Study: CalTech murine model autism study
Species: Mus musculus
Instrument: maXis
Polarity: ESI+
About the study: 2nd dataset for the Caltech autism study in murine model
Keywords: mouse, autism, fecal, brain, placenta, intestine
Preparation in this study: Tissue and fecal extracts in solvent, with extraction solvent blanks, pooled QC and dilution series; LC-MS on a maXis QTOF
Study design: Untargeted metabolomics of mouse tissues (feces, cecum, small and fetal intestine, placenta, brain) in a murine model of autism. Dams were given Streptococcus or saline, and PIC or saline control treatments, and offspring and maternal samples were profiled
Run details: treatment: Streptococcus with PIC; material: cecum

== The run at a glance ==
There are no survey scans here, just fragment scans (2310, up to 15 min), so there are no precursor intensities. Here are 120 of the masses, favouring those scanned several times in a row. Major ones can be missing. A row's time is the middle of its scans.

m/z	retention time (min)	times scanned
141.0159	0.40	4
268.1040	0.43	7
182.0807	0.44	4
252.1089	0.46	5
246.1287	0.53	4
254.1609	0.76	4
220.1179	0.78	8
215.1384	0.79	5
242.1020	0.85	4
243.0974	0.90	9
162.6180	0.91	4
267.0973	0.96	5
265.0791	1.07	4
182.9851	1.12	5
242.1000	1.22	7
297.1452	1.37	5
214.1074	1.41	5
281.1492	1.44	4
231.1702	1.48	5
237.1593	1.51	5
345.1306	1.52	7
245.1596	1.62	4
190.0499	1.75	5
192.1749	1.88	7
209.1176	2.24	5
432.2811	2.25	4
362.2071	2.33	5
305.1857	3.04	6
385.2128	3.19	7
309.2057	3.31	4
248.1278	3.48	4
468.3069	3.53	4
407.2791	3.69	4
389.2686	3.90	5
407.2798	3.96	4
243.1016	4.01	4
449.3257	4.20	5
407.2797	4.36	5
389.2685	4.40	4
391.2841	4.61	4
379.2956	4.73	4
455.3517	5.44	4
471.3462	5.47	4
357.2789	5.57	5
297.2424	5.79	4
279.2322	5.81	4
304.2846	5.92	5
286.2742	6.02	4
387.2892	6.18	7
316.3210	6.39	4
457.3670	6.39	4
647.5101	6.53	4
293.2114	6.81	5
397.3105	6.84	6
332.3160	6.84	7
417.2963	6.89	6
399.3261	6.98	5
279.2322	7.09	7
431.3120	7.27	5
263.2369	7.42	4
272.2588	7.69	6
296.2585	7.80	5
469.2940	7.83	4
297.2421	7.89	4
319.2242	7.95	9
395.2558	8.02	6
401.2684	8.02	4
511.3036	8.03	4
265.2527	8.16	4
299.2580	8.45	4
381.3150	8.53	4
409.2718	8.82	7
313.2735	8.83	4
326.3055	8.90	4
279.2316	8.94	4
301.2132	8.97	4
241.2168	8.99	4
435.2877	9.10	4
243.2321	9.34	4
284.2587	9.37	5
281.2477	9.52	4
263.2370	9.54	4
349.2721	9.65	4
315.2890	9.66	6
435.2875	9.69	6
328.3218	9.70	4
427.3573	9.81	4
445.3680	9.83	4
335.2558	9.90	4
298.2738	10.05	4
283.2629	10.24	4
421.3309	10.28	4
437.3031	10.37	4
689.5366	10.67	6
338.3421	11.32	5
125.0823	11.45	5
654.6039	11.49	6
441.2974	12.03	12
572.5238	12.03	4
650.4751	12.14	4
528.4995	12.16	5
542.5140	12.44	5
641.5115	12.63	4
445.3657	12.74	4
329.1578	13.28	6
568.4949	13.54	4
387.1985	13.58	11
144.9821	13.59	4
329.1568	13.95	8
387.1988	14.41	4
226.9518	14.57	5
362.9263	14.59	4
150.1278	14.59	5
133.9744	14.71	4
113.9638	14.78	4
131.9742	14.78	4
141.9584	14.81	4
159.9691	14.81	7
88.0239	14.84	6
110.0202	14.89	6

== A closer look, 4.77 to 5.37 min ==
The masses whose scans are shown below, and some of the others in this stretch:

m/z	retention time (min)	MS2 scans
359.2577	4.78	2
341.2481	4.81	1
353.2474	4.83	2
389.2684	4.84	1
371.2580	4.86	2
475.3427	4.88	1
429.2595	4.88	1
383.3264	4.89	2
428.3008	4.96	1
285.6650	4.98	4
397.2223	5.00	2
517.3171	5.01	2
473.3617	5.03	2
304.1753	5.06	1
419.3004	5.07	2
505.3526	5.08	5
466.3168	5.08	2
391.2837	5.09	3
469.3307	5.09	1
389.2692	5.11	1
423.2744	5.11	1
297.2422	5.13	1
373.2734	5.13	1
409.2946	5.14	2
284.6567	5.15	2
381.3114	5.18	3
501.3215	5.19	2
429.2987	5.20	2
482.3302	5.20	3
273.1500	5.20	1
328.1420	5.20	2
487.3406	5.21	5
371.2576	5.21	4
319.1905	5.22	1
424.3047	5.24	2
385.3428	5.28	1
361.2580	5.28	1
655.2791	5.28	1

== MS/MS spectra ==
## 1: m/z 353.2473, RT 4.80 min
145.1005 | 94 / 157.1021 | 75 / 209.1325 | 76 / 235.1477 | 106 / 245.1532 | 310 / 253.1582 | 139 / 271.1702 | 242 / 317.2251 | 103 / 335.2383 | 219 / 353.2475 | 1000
Composition C24H33O2+; not identified further. Confidence 1.00. Likely class: Steroids and steroid derivatives. Possibly formed in the source.
Assigned peaks:
  353.2475: precursor
  335.2383: C24H31O+ (loss of H2O)
  317.2251: C24H29+ (loss of 2 H2O)
  271.1702: C18H23O2+ (loss of C6H10)
  253.1582: C18H21O+ (loss of C6H12O)
  245.1532: C16H21O2+ (loss of C8H12)
  235.1477: C18H19+ (loss of C6H14O2)
  209.1325: C16H17+ (loss of C8H16O2)
  157.1021: C12H13+ (loss of C12H20O2)
  145.1005: C11H13+

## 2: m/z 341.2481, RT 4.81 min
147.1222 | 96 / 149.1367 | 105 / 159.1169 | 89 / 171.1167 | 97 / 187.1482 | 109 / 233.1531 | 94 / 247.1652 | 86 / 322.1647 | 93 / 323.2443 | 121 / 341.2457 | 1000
Best ion formula, uncertain: C23H33O2+.

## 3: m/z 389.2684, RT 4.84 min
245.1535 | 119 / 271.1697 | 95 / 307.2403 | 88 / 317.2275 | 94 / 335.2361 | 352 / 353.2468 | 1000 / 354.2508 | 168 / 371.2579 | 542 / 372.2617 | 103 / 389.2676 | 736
Composition C24H37O4+; not identified further. Confidence 1.00.
Assigned peaks:
  389.2676: precursor
  371.2579: C24H35O3+ (loss of H2O)
  353.2468: C24H33O2+ (loss of 2 H2O)
  335.2361: C24H31O+ (loss of 3 H2O)
  317.2275: C24H29+
  307.2403: C23H31+
  271.1697: C18H23O2+ (loss of C6H14O2)
  245.1535: C16H21O2+ (loss of C8H16O2)

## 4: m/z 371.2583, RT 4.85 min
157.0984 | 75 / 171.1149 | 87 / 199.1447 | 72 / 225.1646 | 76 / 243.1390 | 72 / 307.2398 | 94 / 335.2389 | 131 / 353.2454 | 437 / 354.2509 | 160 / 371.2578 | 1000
C24H35O3+; most likely C24H38O5 as [M+H-2H2O]+. No structure assigned. Confidence 0.85. Likely class: Steroids and steroid derivatives.
Candidates for C24H38O5 [M+H-2H2O]+, with the chance of each:
  29% 3-alpha-7-beta-12-keto, CC(CCC(=O)O)C1CCC2C3C(O)CC4CC(O)CCC4(C)C3CC(=O)C12C
  6% 3alpha,12beta-Dihydroxy-11-oxo-5beta-cholan-24-oic Acid, CC(CCC(=O)O)C1CCC2C3CCC4CC(O)CCC4(C)C3C(=O)C(O)C12C
  4% CC(CCC(=O)O)C1CCC2C3CCC4CC(O)CC(=O)C4(C)C3CC(O)C12C
  61% other
Assigned peaks:
  371.2578: precursor
  353.2454: C24H33O2+ (loss of H2O)
  335.2389: C24H31O+ (loss of 2 H2O)
  307.2398: C23H31+ (loss of CH2O2 + H2O)
  243.1390: C16H19O2+ (loss of C8H16O)
  225.1646: C17H21+ (loss of C7H14O3)

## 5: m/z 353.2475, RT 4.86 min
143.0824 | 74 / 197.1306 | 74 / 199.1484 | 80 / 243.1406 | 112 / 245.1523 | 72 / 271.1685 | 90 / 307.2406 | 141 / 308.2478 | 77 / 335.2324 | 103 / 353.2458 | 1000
Composition C24H33O2+; not identified further. Confidence 0.97. Likely class: Steroids and steroid derivatives. Possibly formed in the source.
Assigned peaks:
  353.2458: precursor
  307.2406: C23H31+ (loss of CH2O2)
  271.1685: C18H23O2+ (loss of C6H10)
  245.1523: C16H21O2+ (loss of C8H12)
  199.1484: C15H19+ (loss of C9H14O2)

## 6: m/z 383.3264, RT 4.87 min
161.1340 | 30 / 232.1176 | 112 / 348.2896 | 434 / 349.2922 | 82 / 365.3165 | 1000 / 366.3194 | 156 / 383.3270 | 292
C22H43N2O3+; most likely C22H42N2O3 as [M+H]+. No structure assigned. Confidence 0.95.
Assigned peaks:
  383.3270: precursor
  365.3165: C22H41N2O2+ (loss of H2O)
  348.2896: C22H38NO2+ (loss of H2O + NH3)

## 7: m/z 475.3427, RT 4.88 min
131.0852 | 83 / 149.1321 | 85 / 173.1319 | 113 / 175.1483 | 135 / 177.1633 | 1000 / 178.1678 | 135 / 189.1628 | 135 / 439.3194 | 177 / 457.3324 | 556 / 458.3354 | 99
C29H47O5+; most likely C29H46O5 as [M+H]+. No structure assigned. Confidence 0.93.
Assigned peaks:
  457.3324: C29H45O4+ (loss of H2O)
  439.3194: C29H43O3+ (loss of 2 H2O)
  189.1628: C14H21+
  177.1633: C13H21+
  175.1483: C13H19+
  173.1319: C13H17+
  149.1321: C11H17+
  131.0852: C10H11+

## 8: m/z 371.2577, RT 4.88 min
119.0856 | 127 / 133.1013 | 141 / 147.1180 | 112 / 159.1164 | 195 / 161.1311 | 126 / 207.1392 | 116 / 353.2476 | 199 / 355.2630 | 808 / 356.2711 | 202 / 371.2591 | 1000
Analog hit: 1beta,3alpha,7alpha-Trihydroxy-5beta-cholan-24-oic Acid | CC(CCC(=O)O)C1CCC2C3C(O)CC4CC(O)CC(O)C4(C)C3CCC12C | [M+H-2H2O]+ | delta -2.0157 | -H2. That gives C24H35O3+. The formula is firmer than the structure.
Assigned peaks:
  371.2591: precursor
  353.2476: C24H33O2+ (loss of H2O)
  207.1392: C13H19O2+ (loss of C11H16O)
  159.1164: C12H15+
  147.1180: C11H15+
  133.1013: C10H13+
  119.0856: C9H11+

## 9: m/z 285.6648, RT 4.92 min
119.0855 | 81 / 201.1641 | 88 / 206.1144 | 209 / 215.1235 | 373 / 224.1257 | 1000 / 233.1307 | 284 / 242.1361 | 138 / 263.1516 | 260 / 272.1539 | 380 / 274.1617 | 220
Unknown.

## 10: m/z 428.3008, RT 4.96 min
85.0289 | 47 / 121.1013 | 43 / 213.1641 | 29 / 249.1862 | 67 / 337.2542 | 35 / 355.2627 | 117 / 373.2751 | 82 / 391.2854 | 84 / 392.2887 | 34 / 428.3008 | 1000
Level 3: CAR 16:2;O2 | C23H41NO6 | [M+H]+.
Assigned peaks:
  428.3008: precursor
  249.1862: C16H25O2+ (loss of C7H17NO4)
  213.1641: C16H21+
  121.1013: C9H13+
  85.0289: C4H5O2+

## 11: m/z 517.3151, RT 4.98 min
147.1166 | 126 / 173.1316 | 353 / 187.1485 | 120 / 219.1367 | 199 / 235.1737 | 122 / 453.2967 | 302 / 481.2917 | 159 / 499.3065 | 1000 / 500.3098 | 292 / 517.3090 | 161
C30H45O7+; most likely C30H44O7 as [M+H]+. No structure assigned. Confidence 0.95.
Assigned peaks:
  499.3065: C30H43O6+ (loss of H2O)
  481.2917: C30H41O5+ (loss of 2 H2O)
  453.2967: C29H41O4+ (loss of CH2O2 + H2O)
  219.1367: C14H19O2+
  187.1485: C14H19+
  173.1316: C13H17+
  147.1166: C11H15+

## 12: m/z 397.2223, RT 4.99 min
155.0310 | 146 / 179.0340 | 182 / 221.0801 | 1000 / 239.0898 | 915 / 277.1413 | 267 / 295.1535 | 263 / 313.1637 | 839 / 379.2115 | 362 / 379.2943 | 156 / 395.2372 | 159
C21H33O7+; most likely C21H32O7 as [M+H]+. No structure assigned. Confidence 0.83.
Assigned peaks:
  379.2115: C21H31O6+ (loss of H2O)
  313.1637: C16H25O6+ (loss of C5H8O)
  295.1535: C16H23O5+ (loss of C5H10O2)
  239.0898: C12H15O5+ (loss of C9H18O2)
  221.0801: C12H13O4+ (loss of C9H20O3)
  179.0340: C9H7O4+

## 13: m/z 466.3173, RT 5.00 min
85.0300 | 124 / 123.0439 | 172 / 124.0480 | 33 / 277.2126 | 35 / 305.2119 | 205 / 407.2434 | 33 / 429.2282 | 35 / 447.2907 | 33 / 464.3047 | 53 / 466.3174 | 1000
Best ion formula, uncertain: C26H44NO6+. Confidence 0.83.
Assigned peaks:
  466.3174: precursor
  407.2434: C23H35O6+ (loss of C3H9N)
  305.2119: C19H29O3+ (loss of C7H15NO3)
  123.0439: C7H7O2+

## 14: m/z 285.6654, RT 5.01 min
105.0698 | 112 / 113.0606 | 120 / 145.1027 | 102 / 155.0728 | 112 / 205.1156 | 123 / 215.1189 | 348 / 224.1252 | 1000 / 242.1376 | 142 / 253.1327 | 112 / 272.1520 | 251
Unassigned.

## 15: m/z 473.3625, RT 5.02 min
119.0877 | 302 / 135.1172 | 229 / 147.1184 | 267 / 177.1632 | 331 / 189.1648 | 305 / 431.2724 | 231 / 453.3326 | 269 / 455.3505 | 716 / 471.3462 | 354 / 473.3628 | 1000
Composition C30H49O4+; not identified further.

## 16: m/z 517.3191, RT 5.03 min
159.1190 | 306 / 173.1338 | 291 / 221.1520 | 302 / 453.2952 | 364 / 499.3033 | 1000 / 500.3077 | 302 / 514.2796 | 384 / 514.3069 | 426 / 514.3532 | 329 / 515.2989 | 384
Unknown.

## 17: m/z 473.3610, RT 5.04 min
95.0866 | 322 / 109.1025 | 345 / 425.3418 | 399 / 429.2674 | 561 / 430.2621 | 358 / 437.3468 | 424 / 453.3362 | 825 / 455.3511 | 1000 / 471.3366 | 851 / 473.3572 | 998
Mass differences fit H2O to 455.3511. Small ions: 109.1025 C8H13+, 95.0866 C7H11+.

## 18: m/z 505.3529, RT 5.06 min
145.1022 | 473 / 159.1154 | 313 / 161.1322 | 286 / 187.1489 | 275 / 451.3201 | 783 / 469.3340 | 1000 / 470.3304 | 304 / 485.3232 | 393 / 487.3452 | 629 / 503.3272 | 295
C30H49O6+; most likely C30H48O6 as [M+H]+. No structure assigned. Confidence 0.80.
Assigned peaks:
  487.3452: C30H47O5+ (loss of H2O)
  469.3340: C30H45O4+ (loss of 2 H2O)
  451.3201: C30H43O3+ (loss of 3 H2O)
  187.1489: C14H19+
  161.1322: C12H17+
  145.1022: C11H13+

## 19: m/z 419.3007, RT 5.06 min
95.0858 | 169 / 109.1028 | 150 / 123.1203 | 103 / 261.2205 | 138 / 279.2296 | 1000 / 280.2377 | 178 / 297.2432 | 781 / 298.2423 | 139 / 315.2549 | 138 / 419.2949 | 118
Candidate ion formulas, none certain: C23H39N4O3+, score 0.11. Small ions: 95.0858 C7H11+.

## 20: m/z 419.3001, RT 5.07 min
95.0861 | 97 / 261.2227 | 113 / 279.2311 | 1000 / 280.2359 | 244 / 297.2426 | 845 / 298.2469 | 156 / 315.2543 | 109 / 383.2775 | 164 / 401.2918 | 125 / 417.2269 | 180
Candidate ion formulas, none certain: C23H39N4O3+, score 0.12. Mass differences fit H2O to 401.2918, 2 H2O to 383.2775. Small ions: 95.0861 C7H11+.

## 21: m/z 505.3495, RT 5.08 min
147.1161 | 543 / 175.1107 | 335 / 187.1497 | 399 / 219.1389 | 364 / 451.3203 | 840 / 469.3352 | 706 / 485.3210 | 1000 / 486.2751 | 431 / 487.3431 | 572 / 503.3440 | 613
Best ion formula, uncertain: C30H49O6+. Confidence 0.60.
Assigned peaks:
  487.3431: C30H47O5+ (loss of H2O)
  469.3352: C30H45O4+ (loss of 2 H2O)
  451.3203: C30H43O3+ (loss of 3 H2O)
  219.1389: C14H19O2+
  187.1497: C14H19+
  175.1107: C12H15O+
  147.1161: C11H15+

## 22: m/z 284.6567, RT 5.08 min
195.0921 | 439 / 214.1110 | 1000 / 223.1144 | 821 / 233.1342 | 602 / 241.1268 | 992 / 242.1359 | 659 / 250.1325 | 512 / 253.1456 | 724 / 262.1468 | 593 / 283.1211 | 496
No annotation.

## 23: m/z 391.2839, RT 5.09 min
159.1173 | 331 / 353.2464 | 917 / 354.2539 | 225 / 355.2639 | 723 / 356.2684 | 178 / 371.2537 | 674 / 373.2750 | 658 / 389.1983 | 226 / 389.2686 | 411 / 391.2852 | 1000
Composition C24H39O4+; not identified further.

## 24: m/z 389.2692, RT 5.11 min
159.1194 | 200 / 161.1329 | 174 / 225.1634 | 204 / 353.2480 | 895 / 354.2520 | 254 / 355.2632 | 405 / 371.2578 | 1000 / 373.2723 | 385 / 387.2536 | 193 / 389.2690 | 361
Composition C24H37O4+; not identified further. Confidence 1.00. Likely class: Steroids and steroid derivatives.
Candidates for C24H36O4 [M+H]+, with the chance of each:
  10% 3,12-Diketocholanic acid, CC(CCC(=O)O)C1CCC2C3CCC4CC(=O)CCC4(C)C3CC(=O)C12C
  4% 3,11-Dioxo-5beta-cholan-24-oic Acid, CC(CCC(=O)O)C1CCC2C3CCC4CC(=O)CCC4(C)C3C(=O)CC12C
  86% other
Assigned peaks:
  389.2690: precursor
  371.2578: C24H35O3+ (loss of H2O)
  353.2480: C24H33O2+ (loss of 2 H2O)
  225.1634: C17H21+ (loss of C7H16O4)
  161.1329: C12H17+

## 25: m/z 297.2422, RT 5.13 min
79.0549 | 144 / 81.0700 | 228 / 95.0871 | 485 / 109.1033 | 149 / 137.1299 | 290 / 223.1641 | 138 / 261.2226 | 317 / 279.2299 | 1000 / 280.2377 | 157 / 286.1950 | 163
Composition C18H33O3+; not identified further. Confidence 1.00.
Assigned peaks:
  279.2299: C18H31O2+ (loss of H2O)
  261.2226: C18H29O+ (loss of 2 H2O)
  81.0700: C6H9+
  79.0549: C6H7+

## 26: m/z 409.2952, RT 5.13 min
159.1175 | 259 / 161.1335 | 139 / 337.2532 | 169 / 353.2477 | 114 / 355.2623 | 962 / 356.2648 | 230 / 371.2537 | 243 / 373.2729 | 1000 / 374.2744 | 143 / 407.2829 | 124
[M+H]+ of C24H40O5; probably Muricholic acid, CC(CCC(=O)O)C1CCC2C3C(O)C(O)C4CC(O)CCC4(C)C3CCC12C or a near isomer. Confidence 0.80.
Candidates for C24H40O5 [M+H]+, with the chance of each:
  18% Muricholic acid, CC(CCC(=O)O)C1CCC2C3C(O)C(O)C4CC(O)CCC4(C)C3CCC12C
  4% 3alpha,11beta,12beta-Trihydroxy-5beta-cholan-24-oic Acid, CC(CCC(=O)O)C1CCC2C3CCC4CC(O)CCC4(C)C3C(O)C(O)C12C
  3% 3beta,5alpha,6beta-Trihydroxycholan-24-oic Acid, CC(CCC(=O)O)C1CCC2C3CC(O)C4(O)CC(O)CCC4(C)C3CCC12C
  75% other
Assigned peaks:
  373.2729: C24H37O3+ (loss of 2 H2O)
  355.2623: C24H35O2+ (loss of 3 H2O)
  337.2532: C24H33O+
  161.1335: C12H17+
  159.1175: C12H15+

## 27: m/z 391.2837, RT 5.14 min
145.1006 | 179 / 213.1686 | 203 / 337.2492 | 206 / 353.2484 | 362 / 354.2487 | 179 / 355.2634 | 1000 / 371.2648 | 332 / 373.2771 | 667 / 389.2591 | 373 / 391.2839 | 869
Comes out with scan 26, and the two masses fit one molecule, C24H40O5, as [M+H]+ there and [M+H-H2O]+ here. So this ion is probably C24H39O4+.

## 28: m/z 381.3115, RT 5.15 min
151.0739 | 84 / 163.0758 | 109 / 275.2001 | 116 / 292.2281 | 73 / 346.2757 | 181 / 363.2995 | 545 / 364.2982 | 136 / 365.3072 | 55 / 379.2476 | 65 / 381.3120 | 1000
Best ion formula, uncertain: C22H41N2O3+. Confidence 0.82.
Assigned peaks:
  381.3120: precursor
  363.2995: C22H39N2O2+ (loss of H2O)
  346.2757: C22H36NO2+ (loss of H2O + NH3)
  292.2281: C18H30NO2+ (loss of C4H11NO)
  163.0758: C10H11O2+

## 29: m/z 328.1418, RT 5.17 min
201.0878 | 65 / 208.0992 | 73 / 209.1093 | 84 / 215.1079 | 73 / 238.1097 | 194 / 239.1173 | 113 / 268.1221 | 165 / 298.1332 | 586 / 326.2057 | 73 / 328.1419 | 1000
Mass differences fit CH2O to 298.1332, C2H4O2 to 268.1221.

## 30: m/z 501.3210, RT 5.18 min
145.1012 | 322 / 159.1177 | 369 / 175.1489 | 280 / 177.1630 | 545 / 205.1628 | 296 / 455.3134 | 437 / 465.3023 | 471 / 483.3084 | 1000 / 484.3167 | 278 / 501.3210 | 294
Composition C30H45O6+; not identified further. Confidence 0.99.
Assigned peaks:
  501.3210: precursor
  483.3084: C30H43O5+ (loss of H2O)
  465.3023: C30H41O4+ (loss of 2 H2O)
  455.3134: C29H43O4+ (loss of CH2O2)
  177.1630: C13H21+
  175.1489: C13H19+
  159.1177: C12H15+
  145.1012: C11H13+

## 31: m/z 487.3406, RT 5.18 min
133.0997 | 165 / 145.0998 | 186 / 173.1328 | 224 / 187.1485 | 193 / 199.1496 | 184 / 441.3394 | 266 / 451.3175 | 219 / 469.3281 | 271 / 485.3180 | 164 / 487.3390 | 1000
C30H47O5+; most likely C30H46O5 as [M+H]+. No structure assigned. Confidence 0.88.
Assigned peaks:
  487.3390: precursor
  469.3281: C30H45O4+ (loss of H2O)
  451.3175: C30H43O3+ (loss of 2 H2O)
  441.3394: C29H45O3+ (loss of CH2O2)
  199.1496: C15H19+
  187.1485: C14H19+
  173.1328: C13H17+

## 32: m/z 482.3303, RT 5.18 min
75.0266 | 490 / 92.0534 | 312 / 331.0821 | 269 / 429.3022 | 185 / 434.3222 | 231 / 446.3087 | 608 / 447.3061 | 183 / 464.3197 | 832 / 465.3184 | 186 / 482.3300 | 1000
C27H48NO4S+; most likely C27H47NO4S as [M+H]+. No structure assigned. Confidence 0.90. Likely class: Steroids and steroid derivatives. A better scan would help confirm this.
Candidates for C27H47NO4S [M+H]+, with the chance of each:
  24% CSCCNC(=O)CCC(C)C1CCC2C3C(O)C(O)C4CC(O)CCC4(C)C3CCC12C
  10% CSCCNC(=O)CCC(C)C1CCC2C3C(O)CC4CC(O)CCC4(C)C3CC(O)C12C
  7% CSCCNC1CCC2(C)C(C1)CC(O)C1C2CC(O)C2(C)C(C(C)CCC(=O)O)CCC12
  59% other
Assigned peaks:
  482.3300: precursor
  464.3197: C27H46NO3S+ (loss of H2O)
  446.3087: C27H44NO2S+ (loss of 2 H2O)
  429.3022: C24H45O4S+ (loss of C3H3N)
  92.0534: C3H10NS+
  75.0266: C3H7S+

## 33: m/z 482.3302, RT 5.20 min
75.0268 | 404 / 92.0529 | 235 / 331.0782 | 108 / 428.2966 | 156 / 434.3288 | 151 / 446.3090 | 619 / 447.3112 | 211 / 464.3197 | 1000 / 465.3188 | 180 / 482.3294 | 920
C27H48NO4S+; most likely C27H47NO4S as [M+H]+. No structure assigned. Confidence 0.89. Likely class: Steroids and steroid derivatives.
Candidates for C27H47NO4S [M+H]+, with the chance of each:
  25% CSCCNC(=O)CCC(C)C1CCC2C3C(O)C(O)C4CC(O)CCC4(C)C3CCC12C
  11% CSCCNC(=O)CCC(C)C1CCC2C3C(O)CC4CC(O)CCC4(C)C3CC(O)C12C
  7% CSCCNC1CCC2(C)C(C1)CC(O)C1C2CC(O)C2(C)C(C(C)CCC(=O)O)CCC12
  57% other
Assigned peaks:
  482.3294: precursor
  464.3197: C27H46NO3S+ (loss of H2O)
  446.3090: C27H44NO2S+ (loss of 2 H2O)
  428.2966: C27H42NOS+ (loss of 3 H2O)
  92.0529: C3H10NS+
  75.0268: C3H7S+

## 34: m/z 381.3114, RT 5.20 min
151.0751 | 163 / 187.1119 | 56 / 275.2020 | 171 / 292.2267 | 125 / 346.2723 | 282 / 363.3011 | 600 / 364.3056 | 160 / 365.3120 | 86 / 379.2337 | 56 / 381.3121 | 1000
Best ion formula, uncertain: C22H41N2O3+. Confidence 0.82.
Assigned peaks:
  381.3121: precursor
  363.3011: C22H39N2O2+ (loss of H2O)
  346.2723: C22H36NO2+ (loss of H2O + NH3)
  292.2267: C18H30NO2+ (loss of C4H11NO)
  187.1119: C13H15O+
  151.0751: C9H11O2+

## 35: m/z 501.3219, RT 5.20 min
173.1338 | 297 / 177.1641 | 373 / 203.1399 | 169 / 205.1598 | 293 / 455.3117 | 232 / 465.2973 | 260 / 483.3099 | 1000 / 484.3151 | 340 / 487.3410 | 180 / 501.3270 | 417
C30H45O6+; most likely C30H44O6 as [M+H]+. No structure assigned. Confidence 0.84.
Assigned peaks:
  501.3270: precursor
  483.3099: C30H43O5+ (loss of H2O)
  465.2973: C30H41O4+ (loss of 2 H2O)
  205.1598: C14H21O+
  177.1641: C13H21+
  173.1338: C13H17+

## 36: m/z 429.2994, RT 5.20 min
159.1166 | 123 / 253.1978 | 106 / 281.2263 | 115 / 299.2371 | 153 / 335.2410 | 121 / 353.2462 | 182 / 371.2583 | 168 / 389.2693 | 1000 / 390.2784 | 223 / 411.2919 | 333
Composition C27H41O4+; not identified further. A better scan would help confirm this. Confidence 0.93.
Assigned peaks:
  411.2919: C27H39O3+ (loss of H2O)
  389.2693: C24H37O4+ (loss of C3H4)
  371.2583: C24H35O3+ (loss of C3H6O)
  353.2462: C24H33O2+ (loss of C3H8O2)
  299.2371: C21H31O+ (loss of C6H10O3)
  281.2263: C21H29+ (loss of C6H12O4)
  159.1166: C12H15+

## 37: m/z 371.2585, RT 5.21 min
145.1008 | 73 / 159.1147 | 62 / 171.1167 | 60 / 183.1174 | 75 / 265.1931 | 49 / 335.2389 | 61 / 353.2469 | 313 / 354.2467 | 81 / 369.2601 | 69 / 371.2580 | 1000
Composition C24H35O3+; not identified further. Possibly formed in the source. Confidence 0.99.
Assigned peaks:
  371.2580: precursor
  353.2469: C24H33O2+ (loss of H2O)
  335.2389: C24H31O+ (loss of 2 H2O)
  265.1931: C20H25+ (loss of C4H10O3)
  183.1174: C14H15+ (loss of C10H20O3)
  171.1167: C13H15+
  145.1008: C11H13+

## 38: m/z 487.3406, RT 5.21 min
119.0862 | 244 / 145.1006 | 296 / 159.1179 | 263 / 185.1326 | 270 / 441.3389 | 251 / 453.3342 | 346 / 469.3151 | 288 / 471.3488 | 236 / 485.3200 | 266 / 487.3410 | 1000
Composition C30H47O5+; not identified further. Confidence 0.98.
Assigned peaks:
  487.3410: precursor
  441.3389: C29H45O3+ (loss of CH2O2)
  185.1326: C14H17+
  159.1179: C12H15+
  145.1006: C11H13+
  119.0862: C9H11+

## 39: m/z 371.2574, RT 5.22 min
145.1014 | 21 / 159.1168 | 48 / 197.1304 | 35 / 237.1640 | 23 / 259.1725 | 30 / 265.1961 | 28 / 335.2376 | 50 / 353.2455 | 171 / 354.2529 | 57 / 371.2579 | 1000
Composition C24H35O3+; not identified further. Possibly formed in the source. Confidence 1.00.
Assigned peaks:
  371.2579: precursor
  353.2455: C24H33O2+ (loss of H2O)
  335.2376: C24H31O+ (loss of 2 H2O)
  265.1961: C20H25+ (loss of C4H10O3)
  237.1640: C18H21+ (loss of C6H14O3)
  159.1168: C12H15+
  145.1014: C11H13+

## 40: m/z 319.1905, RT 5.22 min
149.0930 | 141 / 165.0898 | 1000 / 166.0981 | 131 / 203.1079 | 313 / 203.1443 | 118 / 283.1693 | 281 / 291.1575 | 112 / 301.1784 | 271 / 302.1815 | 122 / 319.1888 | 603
Composition C19H27O4+; not identified further. Confidence 0.92.
Assigned peaks:
  319.1888: precursor
  301.1784: C19H25O3+ (loss of H2O)
  291.1575: C17H23O4+ (loss of C2H4)
  283.1693: C19H23O2+ (loss of 2 H2O)
  203.1443: C14H19O+ (loss of C5H8O3)
  203.1079: C13H15O2+ (loss of C6H12O2)
  165.0898: C10H13O2+ (loss of C9H14O2)

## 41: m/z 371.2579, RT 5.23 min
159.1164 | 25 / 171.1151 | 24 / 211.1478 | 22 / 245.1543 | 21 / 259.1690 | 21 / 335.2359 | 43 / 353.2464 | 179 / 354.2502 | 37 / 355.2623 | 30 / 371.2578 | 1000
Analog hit: cholic acid | CC(CCC(=O)O)C1CCC2C3C(O)CC4CC(O)CCC4(C)C3CC(O)C12C | [M+H-2H2O]+ | delta -2.0157 | -H2. That gives C24H35O3+. The formula is firmer than the structure.
Assigned peaks:
  371.2578: precursor
  353.2464: C24H33O2+ (loss of H2O)
  335.2359: C24H31O+ (loss of 2 H2O)
  259.1690: C17H23O2+ (loss of C7H12O)
  245.1543: C16H21O2+ (loss of C8H14O)
  211.1478: C16H19+ (loss of C8H16O3)
  159.1164: C12H15+

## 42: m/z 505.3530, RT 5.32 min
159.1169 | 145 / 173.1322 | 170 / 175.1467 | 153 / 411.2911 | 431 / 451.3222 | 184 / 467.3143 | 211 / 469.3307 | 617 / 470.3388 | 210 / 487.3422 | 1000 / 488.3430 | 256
C30H49O6+; most likely C30H48O6 as [M+H]+. No structure assigned. Confidence 0.87.
Assigned peaks:
  487.3422: C30H47O5+ (loss of H2O)
  469.3307: C30H45O4+ (loss of 2 H2O)
  451.3222: C30H43O3+ (loss of 3 H2O)
  411.2911: C27H39O3+
  173.1322: C13H17+
  159.1169: C12H15+

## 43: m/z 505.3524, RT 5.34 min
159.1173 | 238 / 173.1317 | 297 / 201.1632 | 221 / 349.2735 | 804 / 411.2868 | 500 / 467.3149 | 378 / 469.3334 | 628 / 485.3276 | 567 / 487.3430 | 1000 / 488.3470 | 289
C30H49O6+; most likely C30H48O6 as [M+H]+. No structure assigned. Confidence 0.85.
Assigned peaks:
  487.3430: C30H47O5+ (loss of H2O)
  469.3334: C30H45O4+ (loss of 2 H2O)
  411.2868: C27H39O3+
  349.2735: C22H37O3+ (loss of C8H12O3)
  201.1632: C15H21+
  173.1317: C13H17+
  159.1173: C12H15+

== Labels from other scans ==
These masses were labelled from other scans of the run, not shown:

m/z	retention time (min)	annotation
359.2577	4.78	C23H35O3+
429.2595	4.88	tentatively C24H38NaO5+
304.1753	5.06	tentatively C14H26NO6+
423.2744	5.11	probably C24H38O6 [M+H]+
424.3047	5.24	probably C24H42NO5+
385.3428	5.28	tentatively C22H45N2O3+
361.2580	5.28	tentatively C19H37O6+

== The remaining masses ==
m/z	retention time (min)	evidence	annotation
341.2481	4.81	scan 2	tentatively C23H33O2+
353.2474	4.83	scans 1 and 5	C24H33O2+
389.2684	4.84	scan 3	C24H37O4+
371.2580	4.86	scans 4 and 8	probably C24H38O5 [M+H-2H2O]+
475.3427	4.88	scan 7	probably C29H46O5 [M+H]+
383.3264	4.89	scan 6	probably C22H42N2O3 [M+H]+
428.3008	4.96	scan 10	CAR 16:2;O2, C23H41NO6 [M+H]+
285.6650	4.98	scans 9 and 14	no label
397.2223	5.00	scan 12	probably C21H32O7 [M+H]+
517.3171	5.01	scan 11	probably C30H44O7 [M+H]+
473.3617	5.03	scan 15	probably C30H49O4+
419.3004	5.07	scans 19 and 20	no label
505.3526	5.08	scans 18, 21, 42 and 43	probably C30H48O6 [M+H]+
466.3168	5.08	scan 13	tentatively C26H44NO6+
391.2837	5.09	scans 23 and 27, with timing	probably [M+H-H2O]+ of the molecule that gives 409.2946 (likely Muricholic acid or an isomer)
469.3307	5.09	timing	probably [M+H-2H2O]+ of the molecule that gives 505.3526 (C30H48O6)
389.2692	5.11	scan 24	C24H37O4+
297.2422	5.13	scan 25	C18H33O3+
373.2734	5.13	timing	probably [M+H-2H2O]+ of the molecule that gives 409.2946 (likely Muricholic acid or an isomer)
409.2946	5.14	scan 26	likely Muricholic acid or an isomer, C24H40O5 [M+H]+
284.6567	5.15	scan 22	no label
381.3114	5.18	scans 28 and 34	tentatively C22H41N2O3+
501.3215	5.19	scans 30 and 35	probably C30H44O6 [M+H]+
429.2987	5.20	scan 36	probably C27H41O4+
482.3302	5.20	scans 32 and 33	probably C27H47NO4S [M+H]+
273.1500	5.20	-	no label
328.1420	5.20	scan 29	no label
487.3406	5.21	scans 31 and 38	probably C30H46O5 [M+H]+
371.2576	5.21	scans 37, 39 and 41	C24H35O3+
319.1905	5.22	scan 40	C19H27O4+
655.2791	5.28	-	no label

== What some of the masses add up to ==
- At 5.08 min, 2 masses probably come from one molecule, C30H48O6: 505.3526 [M+H]+ and 469.3307 [M+H-2H2O]+.
- At 5.14 min, 3 masses probably come from one molecule, likely Muricholic acid or an isomer (C24H40O5): 409.2946 [M+H]+, 391.2837 [M+H-H2O]+ and 373.2734 [M+H-2H2O]+.